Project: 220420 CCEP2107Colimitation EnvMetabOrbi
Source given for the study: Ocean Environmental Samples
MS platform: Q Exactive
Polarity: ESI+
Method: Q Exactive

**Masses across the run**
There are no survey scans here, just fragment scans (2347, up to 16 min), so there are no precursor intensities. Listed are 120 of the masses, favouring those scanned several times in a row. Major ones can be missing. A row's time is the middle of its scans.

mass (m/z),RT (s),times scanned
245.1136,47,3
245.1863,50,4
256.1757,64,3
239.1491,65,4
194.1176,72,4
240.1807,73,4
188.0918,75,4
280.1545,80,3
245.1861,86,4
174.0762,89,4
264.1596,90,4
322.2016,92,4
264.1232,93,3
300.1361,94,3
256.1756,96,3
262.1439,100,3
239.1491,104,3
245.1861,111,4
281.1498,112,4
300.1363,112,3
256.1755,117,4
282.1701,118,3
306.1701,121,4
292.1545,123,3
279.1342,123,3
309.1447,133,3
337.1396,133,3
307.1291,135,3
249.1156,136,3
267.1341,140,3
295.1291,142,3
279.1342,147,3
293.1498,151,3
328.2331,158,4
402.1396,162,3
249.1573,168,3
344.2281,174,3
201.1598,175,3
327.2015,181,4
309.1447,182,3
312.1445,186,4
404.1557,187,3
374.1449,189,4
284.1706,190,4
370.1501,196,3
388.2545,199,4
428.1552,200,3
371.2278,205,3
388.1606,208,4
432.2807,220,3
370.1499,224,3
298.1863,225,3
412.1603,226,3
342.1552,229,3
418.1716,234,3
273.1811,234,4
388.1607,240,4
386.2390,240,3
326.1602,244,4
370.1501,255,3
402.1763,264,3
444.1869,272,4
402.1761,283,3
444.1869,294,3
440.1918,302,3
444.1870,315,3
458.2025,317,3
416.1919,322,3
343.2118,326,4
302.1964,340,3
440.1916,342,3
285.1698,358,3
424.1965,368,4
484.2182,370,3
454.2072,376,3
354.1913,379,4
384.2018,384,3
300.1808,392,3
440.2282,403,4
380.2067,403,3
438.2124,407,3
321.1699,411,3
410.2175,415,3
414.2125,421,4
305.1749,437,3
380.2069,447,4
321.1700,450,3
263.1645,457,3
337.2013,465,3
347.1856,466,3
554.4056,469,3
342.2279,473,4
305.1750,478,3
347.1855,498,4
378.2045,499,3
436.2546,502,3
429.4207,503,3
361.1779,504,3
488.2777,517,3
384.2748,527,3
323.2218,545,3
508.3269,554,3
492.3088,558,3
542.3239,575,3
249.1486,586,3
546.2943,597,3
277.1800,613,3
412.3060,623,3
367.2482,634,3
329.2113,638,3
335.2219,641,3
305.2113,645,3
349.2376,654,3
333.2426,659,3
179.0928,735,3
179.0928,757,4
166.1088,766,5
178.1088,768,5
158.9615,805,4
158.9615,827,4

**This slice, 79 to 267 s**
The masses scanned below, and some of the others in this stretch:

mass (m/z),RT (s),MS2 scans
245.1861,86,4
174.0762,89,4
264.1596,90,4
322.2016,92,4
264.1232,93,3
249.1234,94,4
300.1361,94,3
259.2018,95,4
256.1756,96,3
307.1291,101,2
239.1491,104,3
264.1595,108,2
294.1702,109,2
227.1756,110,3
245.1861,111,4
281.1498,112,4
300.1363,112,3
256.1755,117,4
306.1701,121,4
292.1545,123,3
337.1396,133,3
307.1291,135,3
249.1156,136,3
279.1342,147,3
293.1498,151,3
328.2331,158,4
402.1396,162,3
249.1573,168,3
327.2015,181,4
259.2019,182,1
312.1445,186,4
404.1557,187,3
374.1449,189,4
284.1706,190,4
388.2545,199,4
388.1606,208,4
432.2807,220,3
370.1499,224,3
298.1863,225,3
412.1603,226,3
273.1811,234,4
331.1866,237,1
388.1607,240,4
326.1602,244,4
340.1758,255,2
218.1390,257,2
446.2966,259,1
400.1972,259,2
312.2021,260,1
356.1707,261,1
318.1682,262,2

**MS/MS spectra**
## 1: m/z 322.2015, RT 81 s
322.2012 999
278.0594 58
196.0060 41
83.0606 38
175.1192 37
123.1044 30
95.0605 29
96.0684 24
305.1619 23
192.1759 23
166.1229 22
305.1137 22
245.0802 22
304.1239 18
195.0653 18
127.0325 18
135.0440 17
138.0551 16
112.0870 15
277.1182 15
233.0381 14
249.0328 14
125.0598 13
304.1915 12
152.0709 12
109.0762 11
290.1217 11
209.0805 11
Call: Mass differences fit H2O to 304.1915. Best ion formula, uncertain: C18H28NO4+. A better scan would help confirm this.

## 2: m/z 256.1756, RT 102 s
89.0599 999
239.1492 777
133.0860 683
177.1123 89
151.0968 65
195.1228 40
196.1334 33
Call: Fragment formulas: 239.1492 C10H23O6+, 89.0599 C4H9O2+. pentaethylene glycol, OCCOCCOCCOCCOCCO; C10H22O6, [M+NH4]+. No standard was run. (p = 0.91).
Structure candidates for C10H22O6 [M+NH4]+, most likely first: pentaethylene glycol, OCCOCCOCCOCCOCCO, p=91% | something else, p=9%

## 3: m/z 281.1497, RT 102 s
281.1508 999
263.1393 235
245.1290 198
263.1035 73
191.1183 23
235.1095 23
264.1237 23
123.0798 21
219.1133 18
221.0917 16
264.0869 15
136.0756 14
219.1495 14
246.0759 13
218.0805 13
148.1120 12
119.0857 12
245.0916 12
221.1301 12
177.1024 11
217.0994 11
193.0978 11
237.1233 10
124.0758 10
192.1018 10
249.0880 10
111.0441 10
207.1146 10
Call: Peaks explained: 263.1393 C14H19N2O3+, 245.1290 C14H17N2O2+, 191.1183 C11H15N2O+. Composition C14H21N2O4+; not identified further. (p = 0.99).
Structure candidates for C14H20N2O4 [M+H]+, most likely first: NCCCC(NC(Cc1ccccc1)C(=O)O)C(=O)O, p=15% | 2,5-bis(propylamino)terephthalic acid, CCCNc1cc(C(=O)O)c(NCCC)cc1C(=O)O, p=9% | something else, p=76%

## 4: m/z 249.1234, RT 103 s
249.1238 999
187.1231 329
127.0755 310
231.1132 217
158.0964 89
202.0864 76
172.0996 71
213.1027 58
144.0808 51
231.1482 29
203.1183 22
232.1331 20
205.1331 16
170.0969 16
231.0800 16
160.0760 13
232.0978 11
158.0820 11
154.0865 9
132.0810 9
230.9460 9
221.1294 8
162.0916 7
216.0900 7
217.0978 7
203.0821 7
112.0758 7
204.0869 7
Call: Assigned ions: 231.1132 C13H15N2O2+, 187.1231 C12H15N2+, 127.0755 C7H11O2+. Composition C13H17N2O3+; not identified further. (p = 1.00)

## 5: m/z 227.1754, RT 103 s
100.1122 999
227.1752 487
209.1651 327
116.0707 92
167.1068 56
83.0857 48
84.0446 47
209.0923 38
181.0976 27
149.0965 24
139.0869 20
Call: Fragments: 209.1651 C12H21N2O+, 167.1068 C10H15O2+, 116.0707 C5H10NO2+, 100.1122 C6H14N+, 84.0446 C4H6NO+, 83.0857 C6H11+. Composition C12H23N2O2+; not identified further. (p = 1.00)

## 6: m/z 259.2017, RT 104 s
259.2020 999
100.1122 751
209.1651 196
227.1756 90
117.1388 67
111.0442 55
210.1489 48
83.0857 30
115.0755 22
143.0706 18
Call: Fragment formulas: 227.1756 C12H23N2O2+, 209.1651 C12H21N2O+, 117.1388 C6H17N2+, 100.1122 C6H14N+. Ion C13H27N2O3+, likely [M+H]+ of C13H26N2O3; structure open. (p = 0.99).
Structure candidates for C13H26N2O3 [M+H]+, most likely first: methyl 6-(6-aminohexylamino)-6-oxohexanoate, COC(=O)CCCCC(=O)NCCCCCCN, p=45% | 7-(6-aminohexylamino)-7-oxoheptanoic acid, NCCCCCCNC(=O)CCCCCC(=O)O, p=18% | something else, p=37%

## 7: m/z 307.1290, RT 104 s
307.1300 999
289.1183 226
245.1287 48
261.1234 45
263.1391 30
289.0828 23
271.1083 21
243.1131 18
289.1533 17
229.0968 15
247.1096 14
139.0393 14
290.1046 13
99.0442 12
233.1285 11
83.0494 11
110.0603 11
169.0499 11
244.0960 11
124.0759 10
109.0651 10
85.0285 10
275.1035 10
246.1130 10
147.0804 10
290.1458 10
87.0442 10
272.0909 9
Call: Composition C15H19N2O5+; not identified further. (p = 0.99)

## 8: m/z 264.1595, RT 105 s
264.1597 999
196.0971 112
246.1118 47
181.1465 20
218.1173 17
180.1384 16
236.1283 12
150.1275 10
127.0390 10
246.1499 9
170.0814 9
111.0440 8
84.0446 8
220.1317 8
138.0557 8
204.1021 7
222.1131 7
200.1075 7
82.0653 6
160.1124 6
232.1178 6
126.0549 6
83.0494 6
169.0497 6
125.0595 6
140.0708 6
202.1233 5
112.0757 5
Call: Peaks explained: 236.1283 C13H18NO3+, 218.1173 C13H16NO2+, 196.0971 C10H14NO3+, 180.1384 C11H18NO+. Composition C15H22NO3+; not identified further. (p = 1.00)

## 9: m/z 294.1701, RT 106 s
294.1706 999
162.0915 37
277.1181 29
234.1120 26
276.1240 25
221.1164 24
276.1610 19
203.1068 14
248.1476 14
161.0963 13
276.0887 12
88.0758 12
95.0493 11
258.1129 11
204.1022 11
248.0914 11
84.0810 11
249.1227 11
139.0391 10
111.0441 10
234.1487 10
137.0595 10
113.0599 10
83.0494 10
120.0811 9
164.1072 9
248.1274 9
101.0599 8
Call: Fragments: 234.1120 C13H16NO3+, 203.1068 C13H15O2+, 162.0915 C10H12NO+, 161.0963 C11H13O+, 95.0493 C6H7O+, 88.0758 C4H10NO+. Composition C16H24NO4+; not identified further. (p = 0.93)

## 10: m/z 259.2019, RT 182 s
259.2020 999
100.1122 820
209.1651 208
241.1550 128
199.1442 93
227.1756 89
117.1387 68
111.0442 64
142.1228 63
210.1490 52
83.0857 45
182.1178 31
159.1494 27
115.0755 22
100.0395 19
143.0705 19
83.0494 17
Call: Mass differences fit CH4O to 227.1756. Fragment formulas: 227.1756 C12H23N2O2+, 209.1651 C12H21N2O+, 199.1442 C10H19N2O2+, 117.1387 C6H17N2+, 111.0442 C6H7O2+, 100.1122 C6H14N+. Tentatively 7-(6-aminohexylamino)-7-oxoheptanoic acid, NCCCCCCNC(=O)CCCCCC(=O)O or a related isomer (C13H26N2O3, [M+H]+). (p = 0.52).
Structure candidates for C13H26N2O3 [M+H]+, most likely first: 7-(6-aminohexylamino)-7-oxoheptanoic acid, NCCCCCCNC(=O)CCCCCC(=O)O, p=35% | methyl 6-(6-aminohexylamino)-6-oxohexanoate, COC(=O)CCCCC(=O)NCCCCCCN, p=4% | something else, p=61%

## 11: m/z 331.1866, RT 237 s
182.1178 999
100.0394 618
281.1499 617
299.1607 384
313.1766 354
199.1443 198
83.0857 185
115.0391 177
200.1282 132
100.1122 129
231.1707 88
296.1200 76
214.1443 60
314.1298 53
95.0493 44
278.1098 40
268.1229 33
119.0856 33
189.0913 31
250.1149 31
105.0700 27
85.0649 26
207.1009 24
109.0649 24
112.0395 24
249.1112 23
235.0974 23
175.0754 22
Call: Assigned product ions: 313.1766 C15H25N2O5+, 299.1607 C14H23N2O5+, 281.1499 C14H21N2O4+, 199.1443 C10H19N2O2+, 182.1178 C10H16NO2+, 100.0394 C4H6NO2+. Ion C15H27N2O6+, likely [M+H]+ of C15H26N2O6; structure open. (p = 0.98)

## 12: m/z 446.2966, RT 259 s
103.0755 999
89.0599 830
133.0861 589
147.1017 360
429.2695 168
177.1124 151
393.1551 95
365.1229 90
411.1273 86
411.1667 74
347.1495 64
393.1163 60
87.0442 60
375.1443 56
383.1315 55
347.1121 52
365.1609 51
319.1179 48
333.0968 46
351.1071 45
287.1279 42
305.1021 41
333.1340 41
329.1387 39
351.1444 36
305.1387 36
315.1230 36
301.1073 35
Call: Fragments: 147.1017 C7H15O3+, 133.0861 C6H13O3+, 103.0755 C5H11O2+, 89.0599 C4H9O2+. Ion C19H44NO10+, likely [M+NH4]+ of C19H40O10; structure open. (p = 1.00).
Structure candidates for C19H40O10 [M+NH4]+, most likely first: nonaethylene glycol monomethyl ether, COCCOCCOCCOCCOCCOCCOCCOCCOCCO, p=25% | something else, p=75%

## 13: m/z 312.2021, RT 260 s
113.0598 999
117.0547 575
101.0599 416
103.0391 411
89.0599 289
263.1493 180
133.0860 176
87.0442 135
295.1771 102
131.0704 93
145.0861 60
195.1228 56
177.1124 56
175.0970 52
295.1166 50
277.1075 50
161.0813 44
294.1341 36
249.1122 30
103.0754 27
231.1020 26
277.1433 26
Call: Ion C13H30NO7+, likely [M+NH4]+ of C13H26O7; structure open. (p = 0.97)

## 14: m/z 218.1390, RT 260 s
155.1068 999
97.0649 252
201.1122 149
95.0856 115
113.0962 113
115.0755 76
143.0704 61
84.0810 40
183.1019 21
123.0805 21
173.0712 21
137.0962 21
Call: Fragments: 201.1122 C10H17O4+, 155.1068 C9H15O2+, 97.0649 C6H9O+. Composition C10H20NO4+; not identified further. (p = 1.00)

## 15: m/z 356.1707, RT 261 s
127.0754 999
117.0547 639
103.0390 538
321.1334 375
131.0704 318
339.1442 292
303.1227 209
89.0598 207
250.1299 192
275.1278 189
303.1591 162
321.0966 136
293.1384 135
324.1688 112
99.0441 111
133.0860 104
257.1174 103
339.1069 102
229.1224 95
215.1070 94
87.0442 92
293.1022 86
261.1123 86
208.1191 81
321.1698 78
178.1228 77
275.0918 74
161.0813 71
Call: Peaks explained: 127.0754 C7H11O2+, 117.0547 C5H9O3+. Composition C17H26NO7+; not identified further. (p = 1.00)

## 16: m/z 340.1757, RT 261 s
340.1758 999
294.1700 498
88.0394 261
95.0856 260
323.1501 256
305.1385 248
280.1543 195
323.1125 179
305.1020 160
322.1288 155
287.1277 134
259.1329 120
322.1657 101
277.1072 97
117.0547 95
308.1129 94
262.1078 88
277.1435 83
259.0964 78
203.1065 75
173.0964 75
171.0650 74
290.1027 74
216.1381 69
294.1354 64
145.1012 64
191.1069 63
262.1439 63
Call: Fragment formulas: 294.1700 C16H24NO4+, 88.0394 C3H6NO2+. Composition C17H26NO6+; not identified further. (p = 1.00)

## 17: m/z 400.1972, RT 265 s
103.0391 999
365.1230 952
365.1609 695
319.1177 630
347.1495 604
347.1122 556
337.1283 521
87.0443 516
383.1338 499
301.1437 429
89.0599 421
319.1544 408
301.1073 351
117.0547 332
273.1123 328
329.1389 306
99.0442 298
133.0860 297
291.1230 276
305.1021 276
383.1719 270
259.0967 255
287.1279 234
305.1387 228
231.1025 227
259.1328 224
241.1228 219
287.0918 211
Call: Fragment formulas: 365.1609 C19H25O7+, 103.0391 C4H7O3+. Ion C19H30NO8+, likely [M+NH4]+ of C19H26O8; structure open. (p = 0.99)

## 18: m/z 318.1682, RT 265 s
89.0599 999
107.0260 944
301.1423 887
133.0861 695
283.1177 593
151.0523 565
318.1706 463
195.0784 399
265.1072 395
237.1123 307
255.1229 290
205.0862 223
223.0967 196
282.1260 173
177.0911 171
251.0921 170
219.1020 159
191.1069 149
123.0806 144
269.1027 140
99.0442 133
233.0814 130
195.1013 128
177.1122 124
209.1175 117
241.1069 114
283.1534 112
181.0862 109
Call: Fragment formulas: 107.0260 C4H8ClO+, 89.0599 C4H9O2+. Composition C12H29ClNO6+; not identified further. (p = 0.92)

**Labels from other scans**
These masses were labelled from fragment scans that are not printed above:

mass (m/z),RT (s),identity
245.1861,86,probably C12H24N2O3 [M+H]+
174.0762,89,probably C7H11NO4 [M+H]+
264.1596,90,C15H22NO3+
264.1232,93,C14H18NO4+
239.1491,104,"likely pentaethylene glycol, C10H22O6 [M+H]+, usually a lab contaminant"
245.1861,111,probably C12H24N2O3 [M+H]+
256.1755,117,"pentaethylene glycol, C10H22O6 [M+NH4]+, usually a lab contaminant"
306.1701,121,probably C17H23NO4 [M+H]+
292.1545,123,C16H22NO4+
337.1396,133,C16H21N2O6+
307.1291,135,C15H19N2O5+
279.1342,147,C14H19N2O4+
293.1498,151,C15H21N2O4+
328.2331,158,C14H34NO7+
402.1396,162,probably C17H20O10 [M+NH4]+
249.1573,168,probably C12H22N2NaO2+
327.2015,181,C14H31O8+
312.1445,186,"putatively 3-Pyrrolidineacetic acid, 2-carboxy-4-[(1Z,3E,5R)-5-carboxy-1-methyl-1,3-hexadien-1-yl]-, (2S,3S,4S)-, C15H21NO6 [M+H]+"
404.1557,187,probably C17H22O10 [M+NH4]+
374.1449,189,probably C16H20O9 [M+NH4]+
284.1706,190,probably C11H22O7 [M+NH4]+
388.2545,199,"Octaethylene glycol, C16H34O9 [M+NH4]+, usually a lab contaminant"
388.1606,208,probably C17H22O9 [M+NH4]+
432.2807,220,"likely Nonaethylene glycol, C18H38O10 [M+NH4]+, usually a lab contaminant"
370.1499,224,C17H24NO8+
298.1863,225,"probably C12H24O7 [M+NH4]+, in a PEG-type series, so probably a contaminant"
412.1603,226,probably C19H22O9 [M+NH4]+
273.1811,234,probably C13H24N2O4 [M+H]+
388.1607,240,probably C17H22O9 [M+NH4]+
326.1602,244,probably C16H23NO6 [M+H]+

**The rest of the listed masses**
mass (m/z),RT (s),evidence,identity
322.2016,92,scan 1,tentatively C18H28NO4+
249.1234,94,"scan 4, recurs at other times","C13H17N2O3+ (perhaps background, or a peak's tail)"
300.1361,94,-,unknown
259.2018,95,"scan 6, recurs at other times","probably C13H26N2O3 [M+H]+ (perhaps background, or a peak's tail)"
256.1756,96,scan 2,"pentaethylene glycol, C10H22O6 [M+NH4]+, usually a lab contaminant"
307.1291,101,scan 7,C15H19N2O5+
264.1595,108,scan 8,C15H22NO3+
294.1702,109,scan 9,C16H24NO4+
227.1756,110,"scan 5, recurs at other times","C12H23N2O2+ (perhaps background, or a peak's tail)"
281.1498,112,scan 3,C14H21N2O4+
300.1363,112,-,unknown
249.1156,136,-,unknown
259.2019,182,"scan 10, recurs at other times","tentatively 7-(6-aminohexylamino)-7-oxoheptanoic acid or an isomer, C13H26N2O3 [M+H]+, usually a lab contaminant (perhaps background, or a peak's tail)"
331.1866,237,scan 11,probably C15H26N2O6 [M+H]+
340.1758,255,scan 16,C17H26NO6+
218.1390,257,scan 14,C10H20NO4+
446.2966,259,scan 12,"probably C19H40O10 [M+NH4]+, in a PEG-type series, so probably a contaminant"
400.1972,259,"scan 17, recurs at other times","probably C19H26O8 [M+NH4]+ (perhaps background, or a peak's tail)"
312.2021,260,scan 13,probably C13H26O7 [M+NH4]+
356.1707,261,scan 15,C17H26NO7+
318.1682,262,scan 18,"C12H29ClNO6+, in a PEG-type series, so probably a contaminant"